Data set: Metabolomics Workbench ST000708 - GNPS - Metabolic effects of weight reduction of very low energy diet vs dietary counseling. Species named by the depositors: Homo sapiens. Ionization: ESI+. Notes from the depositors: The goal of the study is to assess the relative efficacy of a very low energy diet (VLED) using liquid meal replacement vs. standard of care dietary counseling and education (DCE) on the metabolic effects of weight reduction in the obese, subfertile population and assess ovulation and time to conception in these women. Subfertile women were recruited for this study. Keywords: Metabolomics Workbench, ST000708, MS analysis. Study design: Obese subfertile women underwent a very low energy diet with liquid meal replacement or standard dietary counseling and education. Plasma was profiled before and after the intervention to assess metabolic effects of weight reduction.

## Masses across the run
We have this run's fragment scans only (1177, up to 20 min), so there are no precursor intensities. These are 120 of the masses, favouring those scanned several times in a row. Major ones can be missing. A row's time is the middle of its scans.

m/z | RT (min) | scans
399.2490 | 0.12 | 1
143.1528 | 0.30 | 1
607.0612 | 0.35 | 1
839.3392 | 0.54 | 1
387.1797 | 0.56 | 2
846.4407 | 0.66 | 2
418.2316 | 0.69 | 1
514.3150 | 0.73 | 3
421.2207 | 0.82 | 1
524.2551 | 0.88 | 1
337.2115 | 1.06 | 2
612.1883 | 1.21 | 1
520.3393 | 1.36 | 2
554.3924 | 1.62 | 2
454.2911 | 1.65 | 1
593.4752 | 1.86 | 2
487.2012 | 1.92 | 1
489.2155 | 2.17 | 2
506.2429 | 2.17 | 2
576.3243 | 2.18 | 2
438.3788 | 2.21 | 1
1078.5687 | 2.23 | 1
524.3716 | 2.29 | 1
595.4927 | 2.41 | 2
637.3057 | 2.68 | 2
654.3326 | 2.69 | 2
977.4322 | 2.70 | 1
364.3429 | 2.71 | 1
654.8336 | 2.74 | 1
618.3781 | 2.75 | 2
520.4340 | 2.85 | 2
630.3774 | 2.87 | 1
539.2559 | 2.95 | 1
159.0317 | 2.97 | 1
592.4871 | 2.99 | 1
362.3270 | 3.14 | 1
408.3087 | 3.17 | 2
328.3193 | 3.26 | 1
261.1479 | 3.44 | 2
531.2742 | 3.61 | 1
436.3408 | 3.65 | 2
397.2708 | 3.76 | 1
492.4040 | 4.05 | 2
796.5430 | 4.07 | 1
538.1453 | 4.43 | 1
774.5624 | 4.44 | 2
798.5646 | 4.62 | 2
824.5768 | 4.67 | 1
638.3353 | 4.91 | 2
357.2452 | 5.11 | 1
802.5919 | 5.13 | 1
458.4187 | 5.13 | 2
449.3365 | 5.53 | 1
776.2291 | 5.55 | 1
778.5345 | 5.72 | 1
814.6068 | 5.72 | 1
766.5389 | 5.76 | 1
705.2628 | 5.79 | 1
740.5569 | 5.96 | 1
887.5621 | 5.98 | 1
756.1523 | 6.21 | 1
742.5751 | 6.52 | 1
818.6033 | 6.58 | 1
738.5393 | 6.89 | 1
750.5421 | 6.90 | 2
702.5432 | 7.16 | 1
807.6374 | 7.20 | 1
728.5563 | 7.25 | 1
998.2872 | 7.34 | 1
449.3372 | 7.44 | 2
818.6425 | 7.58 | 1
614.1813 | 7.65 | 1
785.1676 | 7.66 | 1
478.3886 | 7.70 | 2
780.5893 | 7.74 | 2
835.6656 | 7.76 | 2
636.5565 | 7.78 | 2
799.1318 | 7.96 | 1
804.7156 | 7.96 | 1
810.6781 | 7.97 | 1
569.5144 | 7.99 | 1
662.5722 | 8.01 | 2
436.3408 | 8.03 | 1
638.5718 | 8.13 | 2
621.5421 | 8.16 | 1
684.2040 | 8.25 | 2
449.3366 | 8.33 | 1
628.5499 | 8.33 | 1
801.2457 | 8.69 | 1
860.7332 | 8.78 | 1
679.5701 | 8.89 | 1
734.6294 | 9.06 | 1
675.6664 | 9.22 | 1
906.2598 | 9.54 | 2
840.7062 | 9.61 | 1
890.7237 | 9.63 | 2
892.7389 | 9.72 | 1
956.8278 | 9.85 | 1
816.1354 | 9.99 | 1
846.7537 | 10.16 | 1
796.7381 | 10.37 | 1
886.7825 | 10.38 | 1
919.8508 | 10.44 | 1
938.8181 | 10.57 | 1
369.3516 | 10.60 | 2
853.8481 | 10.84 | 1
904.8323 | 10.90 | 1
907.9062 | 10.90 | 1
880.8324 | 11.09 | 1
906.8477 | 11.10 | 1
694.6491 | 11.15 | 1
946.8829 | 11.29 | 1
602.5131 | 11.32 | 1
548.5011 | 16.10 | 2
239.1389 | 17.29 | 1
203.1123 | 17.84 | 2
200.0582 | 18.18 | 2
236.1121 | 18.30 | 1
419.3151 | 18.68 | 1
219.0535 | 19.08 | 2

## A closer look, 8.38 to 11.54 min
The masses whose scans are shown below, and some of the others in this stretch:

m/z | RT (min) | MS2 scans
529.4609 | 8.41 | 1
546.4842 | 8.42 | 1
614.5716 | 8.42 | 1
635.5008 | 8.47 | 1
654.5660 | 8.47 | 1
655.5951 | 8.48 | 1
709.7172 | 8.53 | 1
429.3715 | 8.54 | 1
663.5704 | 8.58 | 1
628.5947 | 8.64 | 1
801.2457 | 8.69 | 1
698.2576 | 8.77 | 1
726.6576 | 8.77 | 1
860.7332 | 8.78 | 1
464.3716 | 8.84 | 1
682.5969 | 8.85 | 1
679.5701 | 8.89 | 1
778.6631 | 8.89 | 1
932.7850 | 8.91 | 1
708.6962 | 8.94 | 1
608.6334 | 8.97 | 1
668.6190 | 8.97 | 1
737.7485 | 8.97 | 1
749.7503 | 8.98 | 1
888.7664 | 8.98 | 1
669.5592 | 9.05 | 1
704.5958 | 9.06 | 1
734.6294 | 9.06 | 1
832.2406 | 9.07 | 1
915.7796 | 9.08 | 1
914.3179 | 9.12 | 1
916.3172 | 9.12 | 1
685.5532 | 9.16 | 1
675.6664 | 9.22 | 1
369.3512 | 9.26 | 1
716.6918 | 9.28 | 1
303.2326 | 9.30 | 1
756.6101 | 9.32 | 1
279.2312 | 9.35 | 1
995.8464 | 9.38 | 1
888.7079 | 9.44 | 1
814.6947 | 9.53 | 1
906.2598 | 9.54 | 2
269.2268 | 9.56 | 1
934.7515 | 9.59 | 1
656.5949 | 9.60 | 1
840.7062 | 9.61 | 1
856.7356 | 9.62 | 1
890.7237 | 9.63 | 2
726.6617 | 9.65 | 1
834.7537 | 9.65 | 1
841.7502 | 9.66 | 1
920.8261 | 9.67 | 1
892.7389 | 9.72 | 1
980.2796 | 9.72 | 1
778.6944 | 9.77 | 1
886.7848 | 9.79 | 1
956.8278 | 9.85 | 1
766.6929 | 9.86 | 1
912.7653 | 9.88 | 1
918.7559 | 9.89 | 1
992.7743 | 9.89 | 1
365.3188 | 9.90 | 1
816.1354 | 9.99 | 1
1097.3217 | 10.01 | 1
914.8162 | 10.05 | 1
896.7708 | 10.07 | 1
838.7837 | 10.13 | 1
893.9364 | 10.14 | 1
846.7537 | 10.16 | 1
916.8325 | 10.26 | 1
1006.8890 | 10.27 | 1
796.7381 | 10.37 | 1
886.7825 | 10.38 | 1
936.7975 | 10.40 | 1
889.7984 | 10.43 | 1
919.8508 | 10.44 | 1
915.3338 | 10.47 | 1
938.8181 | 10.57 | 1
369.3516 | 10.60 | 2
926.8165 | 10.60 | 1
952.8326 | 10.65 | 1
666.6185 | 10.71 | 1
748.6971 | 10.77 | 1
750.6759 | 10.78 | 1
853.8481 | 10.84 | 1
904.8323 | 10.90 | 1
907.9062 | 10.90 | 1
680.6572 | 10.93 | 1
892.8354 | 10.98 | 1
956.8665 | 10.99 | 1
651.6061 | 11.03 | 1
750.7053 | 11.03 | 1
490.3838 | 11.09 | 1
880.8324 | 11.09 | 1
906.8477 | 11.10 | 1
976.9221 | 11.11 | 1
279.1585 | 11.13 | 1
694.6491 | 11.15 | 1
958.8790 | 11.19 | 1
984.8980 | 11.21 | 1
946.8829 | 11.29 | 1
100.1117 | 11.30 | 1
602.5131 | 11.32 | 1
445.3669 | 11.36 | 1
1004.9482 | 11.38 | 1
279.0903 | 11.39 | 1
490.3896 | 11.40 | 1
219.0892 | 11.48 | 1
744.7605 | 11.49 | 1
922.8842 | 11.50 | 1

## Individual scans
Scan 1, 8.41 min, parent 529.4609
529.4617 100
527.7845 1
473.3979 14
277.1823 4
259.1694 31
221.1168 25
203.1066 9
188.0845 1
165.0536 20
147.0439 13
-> [M+H]+ of C35H60O3; a weak lead is CCCCCCCCCCCCCCCCCCOC(=O)C=Cc1cc(C(C)(C)C)c(O)c(C(C)(C)C)c1 or something close to it.
Peak formulas, by exact mass:
147.0439 C9H7O2+
165.0536 C9H9O3+
203.1066 C13H15O2+
221.1168 C13H17O3+
259.1694 C17H23O2+
473.3979 C31H53O3+ (C4H8 lost)
529.4617 C35H61O3+ precursor

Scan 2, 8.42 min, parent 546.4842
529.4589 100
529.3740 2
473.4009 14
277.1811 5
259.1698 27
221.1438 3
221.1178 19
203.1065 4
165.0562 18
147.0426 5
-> Elutes with scan 1, and the two masses fit one molecule, C35H60O3, as [M+H]+ there and [M+NH4]+ here. [M+NH4]+ of C35H60O3; a weak lead is CCCCCCCCCCCCCCCCCCOC(=O)C=Cc1cc(C(C)(C)C)c(O)c(C(C)(C)C)c1 or something close to it.
Peak formulas, by exact mass:
221.1178 C13H17O3+
259.1698 C17H23O2+
277.1811 C17H25O3+
473.4009 C31H53O3+ (C4H11N lost)
529.4589 C35H61O3+ (NH3 lost)

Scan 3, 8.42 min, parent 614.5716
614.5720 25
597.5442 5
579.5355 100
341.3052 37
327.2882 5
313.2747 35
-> Level 3: DG 16:0_18:0 | C37H72O5 | [M+NH4]+. The spectrum gives chain length, not branching or attachment site.
Peak formulas, by exact mass:
313.2747 C19H37O3+
327.2882 C20H39O3+
341.3052 C21H41O3+
579.5355 C37H71O4+ (H2O + NH3 lost)
597.5442 C37H73O5+ (NH3 lost)
614.5720 C37H76NO5+ precursor

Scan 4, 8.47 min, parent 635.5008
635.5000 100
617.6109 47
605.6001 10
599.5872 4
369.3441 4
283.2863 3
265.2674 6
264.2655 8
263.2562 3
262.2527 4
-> Comes out with scan 3, and the two masses fit one molecule, C37H72O5, as [M+NH4]+ there and [M+K]+ here. The ion is then C37H72KO5+.

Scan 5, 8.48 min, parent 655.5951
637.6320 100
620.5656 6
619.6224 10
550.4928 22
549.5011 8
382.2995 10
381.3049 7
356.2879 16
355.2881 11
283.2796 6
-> Best ion formula, uncertain: C39H79N2O5+. Another ion of the same compound would help confirm this.

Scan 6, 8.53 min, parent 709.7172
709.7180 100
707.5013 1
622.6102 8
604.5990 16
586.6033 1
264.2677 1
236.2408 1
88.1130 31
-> Tentative formulas, best first: C45H93N2O3+ 0.19. By mass alone: 88.1130 C5H14N+.

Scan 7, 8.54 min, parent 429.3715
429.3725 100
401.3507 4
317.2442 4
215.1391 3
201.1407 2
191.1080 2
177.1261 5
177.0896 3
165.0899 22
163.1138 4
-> Composition C29H49O2+; not identified further.

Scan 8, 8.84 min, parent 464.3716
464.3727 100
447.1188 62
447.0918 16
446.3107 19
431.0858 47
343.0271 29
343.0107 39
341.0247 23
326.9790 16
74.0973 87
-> By mass alone: 74.0973 C4H12N+.

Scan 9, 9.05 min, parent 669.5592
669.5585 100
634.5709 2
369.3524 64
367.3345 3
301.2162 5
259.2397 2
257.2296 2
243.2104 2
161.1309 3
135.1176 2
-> [M+H]+ of C47H72O2; a weak lead is CC(C=CC1=C(C)CCCC1(C)C)=CC=CC(C)=CC(=O)OC1CCC2(C)C(=CCC3C2CCC2(C)C(C(C)CCCC(C)C)CCC32)C1 or something close to it.
Chance of each structure for C47H72O2 [M+H]+:
CC(C=CC1=C(C)CCCC1(C)C)=CC=CC(C)=CC(=O)OC1CCC2(C)C(=CCC3C2CCC2(C)C(C(C)CCCC(C)C)CCC32)C1: 0.26
CC(C=CC1=C(C)CCCC1(C)C)=CC=CC(C)=CC(=O)OC1CCC2(C)C(=CCC3C4CC(C(C)CCCC(C)C)CC4(C)CCC32)C1: 0.11
something else: 0.63
Peak formulas, by exact mass:
301.2162 C20H29O2+
367.3345 C27H43+
369.3524 C27H45+
669.5585 C47H73O2+ precursor

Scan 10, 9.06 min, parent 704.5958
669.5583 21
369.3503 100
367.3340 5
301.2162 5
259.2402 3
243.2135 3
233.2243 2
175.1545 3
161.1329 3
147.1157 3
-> [M+NH4]+ of CE 20:5;O, C47H74O3.
Peak formulas, by exact mass:
301.2162 C20H29O2+
367.3340 C27H43+
369.3503 C27H45+
669.5583 C47H73O2+ (H2O + NH3 lost)

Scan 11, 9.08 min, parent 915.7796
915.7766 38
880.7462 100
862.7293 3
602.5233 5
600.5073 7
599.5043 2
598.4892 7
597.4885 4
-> Best ion formula, uncertain: C57H104NO7+.

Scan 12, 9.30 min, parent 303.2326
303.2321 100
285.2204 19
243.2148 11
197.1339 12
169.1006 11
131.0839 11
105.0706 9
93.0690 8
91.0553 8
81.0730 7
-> Composition C20H31O2+; not identified further.

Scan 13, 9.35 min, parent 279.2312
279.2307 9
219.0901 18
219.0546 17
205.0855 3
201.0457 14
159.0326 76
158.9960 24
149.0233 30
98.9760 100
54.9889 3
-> Best ion formula, uncertain: C18H31O2+. The call may need more than this one scan. Much of the strong signal is not assigned to this ion.

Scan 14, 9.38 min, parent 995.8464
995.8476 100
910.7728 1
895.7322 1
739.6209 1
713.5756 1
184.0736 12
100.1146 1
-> Best ion formula, uncertain: C59H116N2O7P+.
Peak formulas, by exact mass:
184.0736 C5H15NO4P+
895.7322 C52H100N2O7P+ (C7H16 lost)
910.7728 C58H105NO4P+
995.8476 C59H116N2O7P+ precursor

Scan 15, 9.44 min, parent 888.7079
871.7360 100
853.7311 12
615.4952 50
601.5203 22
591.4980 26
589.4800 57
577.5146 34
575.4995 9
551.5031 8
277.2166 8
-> Composition C57H94NO6+; not identified further. Class: Glycerolipids.
Peak formulas, by exact mass:
277.2166 C18H29O2+
551.5031 C35H67O4+
575.4995 C37H67O4+
589.4800 C37H65O5+
591.4980 C37H67O5+
601.5203 C39H69O4+
615.4952 C39H67O5+

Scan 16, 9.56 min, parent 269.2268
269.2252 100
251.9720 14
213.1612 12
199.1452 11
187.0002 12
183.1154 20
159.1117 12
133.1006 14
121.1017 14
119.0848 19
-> Best ion formula, uncertain: C20H29+.

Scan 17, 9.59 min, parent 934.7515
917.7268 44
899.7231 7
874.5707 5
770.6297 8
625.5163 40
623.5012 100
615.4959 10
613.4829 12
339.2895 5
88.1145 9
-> C59H100NO7+; most likely C59H96O7 as [M+NH4]+. No structure assigned. Class: Glycerolipids.
Peak formulas, by exact mass:
339.2895 C21H39O3+
613.4829 C39H65O5+
615.4959 C39H67O5+
623.5012 C41H67O4+
625.5163 C41H69O4+
770.6297 C48H84NO6+ (C11H16O lost)
917.7268 C59H97O7+ (NH3 lost)

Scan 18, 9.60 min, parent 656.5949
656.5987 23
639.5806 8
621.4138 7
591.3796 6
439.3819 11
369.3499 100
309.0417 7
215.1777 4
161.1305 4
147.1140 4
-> Tentative formulas, best first: C43H78NO3+ 0.29.

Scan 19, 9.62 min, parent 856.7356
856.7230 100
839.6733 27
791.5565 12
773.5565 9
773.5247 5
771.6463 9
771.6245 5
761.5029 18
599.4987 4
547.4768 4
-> Best ion formula, uncertain: C54H98NO6+.

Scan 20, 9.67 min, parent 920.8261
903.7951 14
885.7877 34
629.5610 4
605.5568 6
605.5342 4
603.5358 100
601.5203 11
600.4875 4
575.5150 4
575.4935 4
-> Best ion formula, uncertain: C57H110NO7+.
Peak formulas, by exact mass:
603.5358 C39H71O4+
885.7877 C57H105O6+ (H2O + NH3 lost)
903.7951 C57H107O7+ (NH3 lost)

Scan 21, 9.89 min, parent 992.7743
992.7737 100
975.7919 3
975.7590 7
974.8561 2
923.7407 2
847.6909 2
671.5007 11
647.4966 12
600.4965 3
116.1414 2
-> Composition C65H102NO6+; not identified further. A better scan would help confirm this.

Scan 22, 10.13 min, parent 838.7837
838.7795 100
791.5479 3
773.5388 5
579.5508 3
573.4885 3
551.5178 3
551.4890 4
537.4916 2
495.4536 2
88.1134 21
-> Best ion formula, uncertain: C52H104NO6+.

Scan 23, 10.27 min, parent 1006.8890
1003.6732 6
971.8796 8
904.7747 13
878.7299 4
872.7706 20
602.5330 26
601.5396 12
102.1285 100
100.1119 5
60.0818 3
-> By mass alone: 102.1285 C6H16N+, 100.1119 C6H14N+.

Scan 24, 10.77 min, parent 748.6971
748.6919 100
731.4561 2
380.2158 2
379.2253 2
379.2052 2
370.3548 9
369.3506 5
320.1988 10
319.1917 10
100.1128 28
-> Best ion formula, uncertain: C51H90NO2+.
Peak formulas, by exact mass:
369.3506 C27H45+
748.6919 C51H90NO2+ precursor

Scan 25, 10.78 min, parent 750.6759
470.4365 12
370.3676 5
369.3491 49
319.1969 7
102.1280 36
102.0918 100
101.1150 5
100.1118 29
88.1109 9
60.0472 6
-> Tentative formulas, best first: C43H93NO6P+ 0.21. By mass alone: 102.1280 C6H16N+, 102.0918 C5H12NO+, 100.1118 C6H14N+, 88.1109 C5H14N+.

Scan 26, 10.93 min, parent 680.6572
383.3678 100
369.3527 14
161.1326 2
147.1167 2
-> Tentative formulas, best first: C43H86NO4+ 0.29.

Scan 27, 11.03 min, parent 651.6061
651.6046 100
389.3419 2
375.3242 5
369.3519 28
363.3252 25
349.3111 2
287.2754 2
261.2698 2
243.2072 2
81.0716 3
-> A weak lead: CE 18:1, C45H78O2, [M+H]+.
Peak formulas, by exact mass:
287.2754 C21H35+
349.3111 C23H41O2+
363.3252 C24H43O2+
369.3519 C27H45+
375.3242 C25H43O2+
389.3419 C26H45O2+
651.6046 C45H79O2+ precursor

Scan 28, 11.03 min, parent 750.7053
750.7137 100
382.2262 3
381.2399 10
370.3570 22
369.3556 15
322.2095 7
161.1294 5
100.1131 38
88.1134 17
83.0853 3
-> By mass alone: 100.1131 C6H14N+, 83.0853 C6H11+.

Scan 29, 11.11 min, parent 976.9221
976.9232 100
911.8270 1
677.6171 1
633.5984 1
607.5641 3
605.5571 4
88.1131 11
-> Best ion formula, uncertain: C62H122NO6+. A better scan would help confirm this.
Peak formulas, by exact mass:
607.5641 C39H75O4+
976.9232 C62H122NO6+ precursor

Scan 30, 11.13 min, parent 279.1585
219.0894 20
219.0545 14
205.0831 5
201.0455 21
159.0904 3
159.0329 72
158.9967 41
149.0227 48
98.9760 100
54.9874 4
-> Likely calcium adduct ion: CaC10H27N2O4+.

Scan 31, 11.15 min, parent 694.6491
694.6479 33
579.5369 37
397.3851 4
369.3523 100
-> Best ion formula, uncertain: C47H84NO2+. Class: Steroids and steroid derivatives.
Peak formulas, by exact mass:
369.3523 C27H45+
579.5369 C40H69NO+•
694.6479 C47H84NO2+ precursor

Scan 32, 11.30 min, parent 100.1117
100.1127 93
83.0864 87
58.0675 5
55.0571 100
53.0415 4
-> Best ion formula, uncertain: C6H14N+. A better scan would help confirm this.

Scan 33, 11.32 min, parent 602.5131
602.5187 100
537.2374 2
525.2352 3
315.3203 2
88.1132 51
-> Tentative formulas, best first: C38H68NO4+ 0.42. By mass alone: 88.1132 C5H14N+.

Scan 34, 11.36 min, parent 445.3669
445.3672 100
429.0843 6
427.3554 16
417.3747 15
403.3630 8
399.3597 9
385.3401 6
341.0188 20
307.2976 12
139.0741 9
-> Best ion formula, uncertain: C29H49O3+. The call may need more than this one scan.

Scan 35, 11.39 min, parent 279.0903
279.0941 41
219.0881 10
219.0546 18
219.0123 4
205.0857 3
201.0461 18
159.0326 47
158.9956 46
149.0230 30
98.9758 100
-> Likely metal adduct ion.

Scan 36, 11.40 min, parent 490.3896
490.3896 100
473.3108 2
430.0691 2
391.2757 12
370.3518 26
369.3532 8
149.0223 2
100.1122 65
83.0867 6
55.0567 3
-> C30H52NO4+; most likely C30H51NO4 as [M+H]+. No structure assigned. A better scan would help confirm this.
Peak formulas, by exact mass:
83.0867 C6H11+
100.1122 C6H14N+
369.3532 C27H45+ (C3H7NO4 lost)
490.3896 C30H52NO4+ precursor

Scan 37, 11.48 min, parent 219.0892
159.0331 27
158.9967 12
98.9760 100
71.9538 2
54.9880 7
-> Likely metal adduct ion.

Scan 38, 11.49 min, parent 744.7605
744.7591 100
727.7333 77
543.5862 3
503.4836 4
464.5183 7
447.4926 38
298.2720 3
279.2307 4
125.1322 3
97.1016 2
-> C50H98NO2+; most likely C50H94O2 as [M+NH4]+. No structure assigned.
Chance of each structure for C50H94O2 [M+NH4]+:
dotriacontyl (9Z,12Z,15Z)-octadeca-9,12,15-trienoate, CCC=CCC=CCC=CCCCCCCCC(=O)OCCCCCCCCCCCCCCCCCCCCCCCCCCCCCCCC: 0.28
CCC=CCC=CCC=CCCCCCCCC(=O)OCCCCCCCCCCCCCCCCCCCCCCCCCCCCC(C)CC: 0.08
CCC=CCC=CCC=CCCCCCCCC(=O)OCCCCCCCCCCCCCCCCCCCCCCCCCCCCCC(C)C: 0.07
something else: 0.57
Peak formulas, by exact mass:
125.1322 C9H17+
279.2307 C18H31O2+
447.4926 C32H63+
464.5183 C32H66N+
503.4836 C34H63O2+
727.7333 C50H95O2+ (NH3 lost)
744.7591 C50H98NO2+ precursor

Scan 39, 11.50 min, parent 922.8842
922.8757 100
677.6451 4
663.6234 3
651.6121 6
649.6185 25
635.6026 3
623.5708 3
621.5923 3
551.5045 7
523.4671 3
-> Best ion formula, uncertain: C58H116NO6+. A better scan would help confirm this.

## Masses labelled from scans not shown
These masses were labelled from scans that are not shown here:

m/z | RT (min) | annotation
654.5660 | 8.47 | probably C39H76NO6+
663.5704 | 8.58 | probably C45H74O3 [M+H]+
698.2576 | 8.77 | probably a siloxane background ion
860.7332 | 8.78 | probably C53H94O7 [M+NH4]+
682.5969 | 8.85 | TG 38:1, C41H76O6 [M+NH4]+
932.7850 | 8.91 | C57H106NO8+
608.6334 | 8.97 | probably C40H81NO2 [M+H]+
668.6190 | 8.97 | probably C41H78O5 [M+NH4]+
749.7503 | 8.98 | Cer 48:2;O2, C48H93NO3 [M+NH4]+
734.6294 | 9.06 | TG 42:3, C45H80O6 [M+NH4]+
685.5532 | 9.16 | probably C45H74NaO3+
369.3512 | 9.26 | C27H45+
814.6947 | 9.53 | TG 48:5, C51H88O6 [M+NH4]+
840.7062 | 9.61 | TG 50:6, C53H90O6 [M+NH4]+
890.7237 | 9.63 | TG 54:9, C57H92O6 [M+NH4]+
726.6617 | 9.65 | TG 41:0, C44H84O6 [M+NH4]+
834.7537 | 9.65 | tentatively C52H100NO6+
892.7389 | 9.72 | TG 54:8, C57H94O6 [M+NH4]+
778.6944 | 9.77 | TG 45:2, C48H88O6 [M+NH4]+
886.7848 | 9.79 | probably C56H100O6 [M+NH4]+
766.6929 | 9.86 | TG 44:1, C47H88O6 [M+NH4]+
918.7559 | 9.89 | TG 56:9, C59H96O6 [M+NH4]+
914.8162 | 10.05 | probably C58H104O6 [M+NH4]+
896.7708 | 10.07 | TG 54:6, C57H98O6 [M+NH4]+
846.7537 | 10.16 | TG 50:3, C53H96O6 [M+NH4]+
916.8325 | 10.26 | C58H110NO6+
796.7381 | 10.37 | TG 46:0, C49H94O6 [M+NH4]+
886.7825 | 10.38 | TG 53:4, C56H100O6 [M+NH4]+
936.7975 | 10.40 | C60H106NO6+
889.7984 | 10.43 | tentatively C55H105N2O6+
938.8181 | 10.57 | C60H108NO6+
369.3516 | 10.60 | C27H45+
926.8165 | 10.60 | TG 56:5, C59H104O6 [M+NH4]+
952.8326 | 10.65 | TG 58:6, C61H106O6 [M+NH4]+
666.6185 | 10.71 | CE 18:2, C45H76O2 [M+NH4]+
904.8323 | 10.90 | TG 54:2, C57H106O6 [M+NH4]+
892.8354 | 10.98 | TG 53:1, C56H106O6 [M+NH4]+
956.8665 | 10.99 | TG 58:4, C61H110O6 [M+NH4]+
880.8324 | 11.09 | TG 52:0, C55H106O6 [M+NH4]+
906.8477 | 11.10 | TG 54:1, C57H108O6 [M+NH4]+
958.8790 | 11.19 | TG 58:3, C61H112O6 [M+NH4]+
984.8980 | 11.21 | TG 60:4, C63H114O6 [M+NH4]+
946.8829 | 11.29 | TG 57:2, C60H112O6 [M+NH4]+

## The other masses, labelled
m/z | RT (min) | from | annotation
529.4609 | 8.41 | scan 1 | tentatively CCCCCCCCCCCCCCCCCCOC(=O)C=Cc1cc(C(C)(C)C)c(O)c(C(C)(C)C)c1 or an isomer, C35H60O3 [M+H]+, usually a lab contaminant
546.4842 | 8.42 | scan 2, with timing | probably [M+NH4]+ of the molecule that gives 529.4609 (C35H60O3), usually a lab contaminant
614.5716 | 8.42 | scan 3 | DG 16:0_18:0, C37H72O5 [M+NH4]+
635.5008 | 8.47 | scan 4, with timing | probably [M+K]+ of the molecule that gives 614.5716 (DG 16:0_18:0)
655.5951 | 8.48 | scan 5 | tentatively C39H79N2O5+
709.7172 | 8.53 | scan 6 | unlabelled
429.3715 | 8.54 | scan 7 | probably C29H49O2+
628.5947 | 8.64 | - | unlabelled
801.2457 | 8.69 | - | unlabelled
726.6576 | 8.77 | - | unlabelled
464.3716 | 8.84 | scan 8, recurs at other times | unlabelled (perhaps background, or a peak's tail)
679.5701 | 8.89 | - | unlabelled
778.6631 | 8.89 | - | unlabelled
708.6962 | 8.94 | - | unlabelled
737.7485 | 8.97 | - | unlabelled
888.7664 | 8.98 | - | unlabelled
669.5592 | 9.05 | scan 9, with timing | tentatively CC(C=CC1=C(C)CCCC1(C)C)=CC=CC(C)=CC(=O)OC1CCC2(C)C(=CCC3C2CCC2(C)C(C(C)CCCC(C)C)CCC32)C1 or an isomer, C47H72O2 [M+H]+, though it may just be [M+H-H2O]+ of the molecule that gives 704.5958 (CE 20:5;O)
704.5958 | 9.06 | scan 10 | CE 20:5;O, C47H74O3 [M+NH4]+
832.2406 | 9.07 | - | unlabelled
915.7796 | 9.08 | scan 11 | perhaps an isotope peak of C57H104NO7+
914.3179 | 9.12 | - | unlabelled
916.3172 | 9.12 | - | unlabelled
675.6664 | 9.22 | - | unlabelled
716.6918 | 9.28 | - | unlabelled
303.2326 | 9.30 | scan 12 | probably C20H31O2+
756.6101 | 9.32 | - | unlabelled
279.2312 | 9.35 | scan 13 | tentatively C18H31O2+ (the spectrum may be mixed)
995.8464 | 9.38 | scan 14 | tentatively C59H116N2O7P+
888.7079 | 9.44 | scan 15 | C57H94NO6+
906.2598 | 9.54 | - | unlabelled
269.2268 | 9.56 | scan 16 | tentatively C20H29+
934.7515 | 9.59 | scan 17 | probably C59H96O7 [M+NH4]+
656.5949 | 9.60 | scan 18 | unlabelled
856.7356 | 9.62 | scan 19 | tentatively C54H98NO6+
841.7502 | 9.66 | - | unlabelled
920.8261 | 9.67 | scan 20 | tentatively C57H110NO7+
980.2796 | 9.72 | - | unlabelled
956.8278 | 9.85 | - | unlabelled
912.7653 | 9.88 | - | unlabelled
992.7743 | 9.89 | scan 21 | probably C65H102NO6+
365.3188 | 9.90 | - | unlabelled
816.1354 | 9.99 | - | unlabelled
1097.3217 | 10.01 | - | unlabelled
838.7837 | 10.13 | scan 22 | tentatively C52H104NO6+
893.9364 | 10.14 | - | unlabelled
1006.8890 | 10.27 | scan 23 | unlabelled
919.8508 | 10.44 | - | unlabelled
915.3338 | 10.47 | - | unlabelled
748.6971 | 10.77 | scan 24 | tentatively C51H90NO2+
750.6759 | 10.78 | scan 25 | unlabelled
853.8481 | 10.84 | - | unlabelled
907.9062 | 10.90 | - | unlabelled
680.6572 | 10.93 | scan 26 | unlabelled
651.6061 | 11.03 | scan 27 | tentatively CE 18:1, C45H78O2 [M+H]+
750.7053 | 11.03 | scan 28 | unlabelled
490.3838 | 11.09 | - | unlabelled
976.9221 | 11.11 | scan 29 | tentatively C62H122NO6+
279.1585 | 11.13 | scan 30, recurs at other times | probably a calcium adduct ion (perhaps background, or a peak's tail)
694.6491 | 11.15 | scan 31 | tentatively C47H84NO2+
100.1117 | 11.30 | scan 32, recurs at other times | tentatively C6H14N+ (perhaps background, or a peak's tail)
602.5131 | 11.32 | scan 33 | unlabelled
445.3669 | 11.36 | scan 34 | tentatively C29H49O3+
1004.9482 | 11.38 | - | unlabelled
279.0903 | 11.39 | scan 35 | probably a metal adduct ion
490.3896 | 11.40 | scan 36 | probably C30H51NO4 [M+H]+
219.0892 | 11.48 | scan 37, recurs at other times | probably a metal adduct ion (perhaps background, or a peak's tail)
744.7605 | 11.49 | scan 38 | probably C50H94O2 [M+NH4]+
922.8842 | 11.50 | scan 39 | tentatively C58H116NO6+

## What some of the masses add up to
- At 8.41 min, 2 masses probably come from one molecule, tentatively CCCCCCCCCCCCCCCCCCOC(=O)C=Cc1cc(C(C)(C)C)c(O)c(C(C)(C)C)c1 or an isomer (C35H60O3), usually a lab contaminant: 529.4609 [M+H]+ and 546.4842 [M+NH4]+.
- At 8.42 min, 2 masses probably come from one molecule, DG 16:0_18:0 (C37H72O5): 614.5716 [M+NH4]+ and 635.5008 [M+K]+.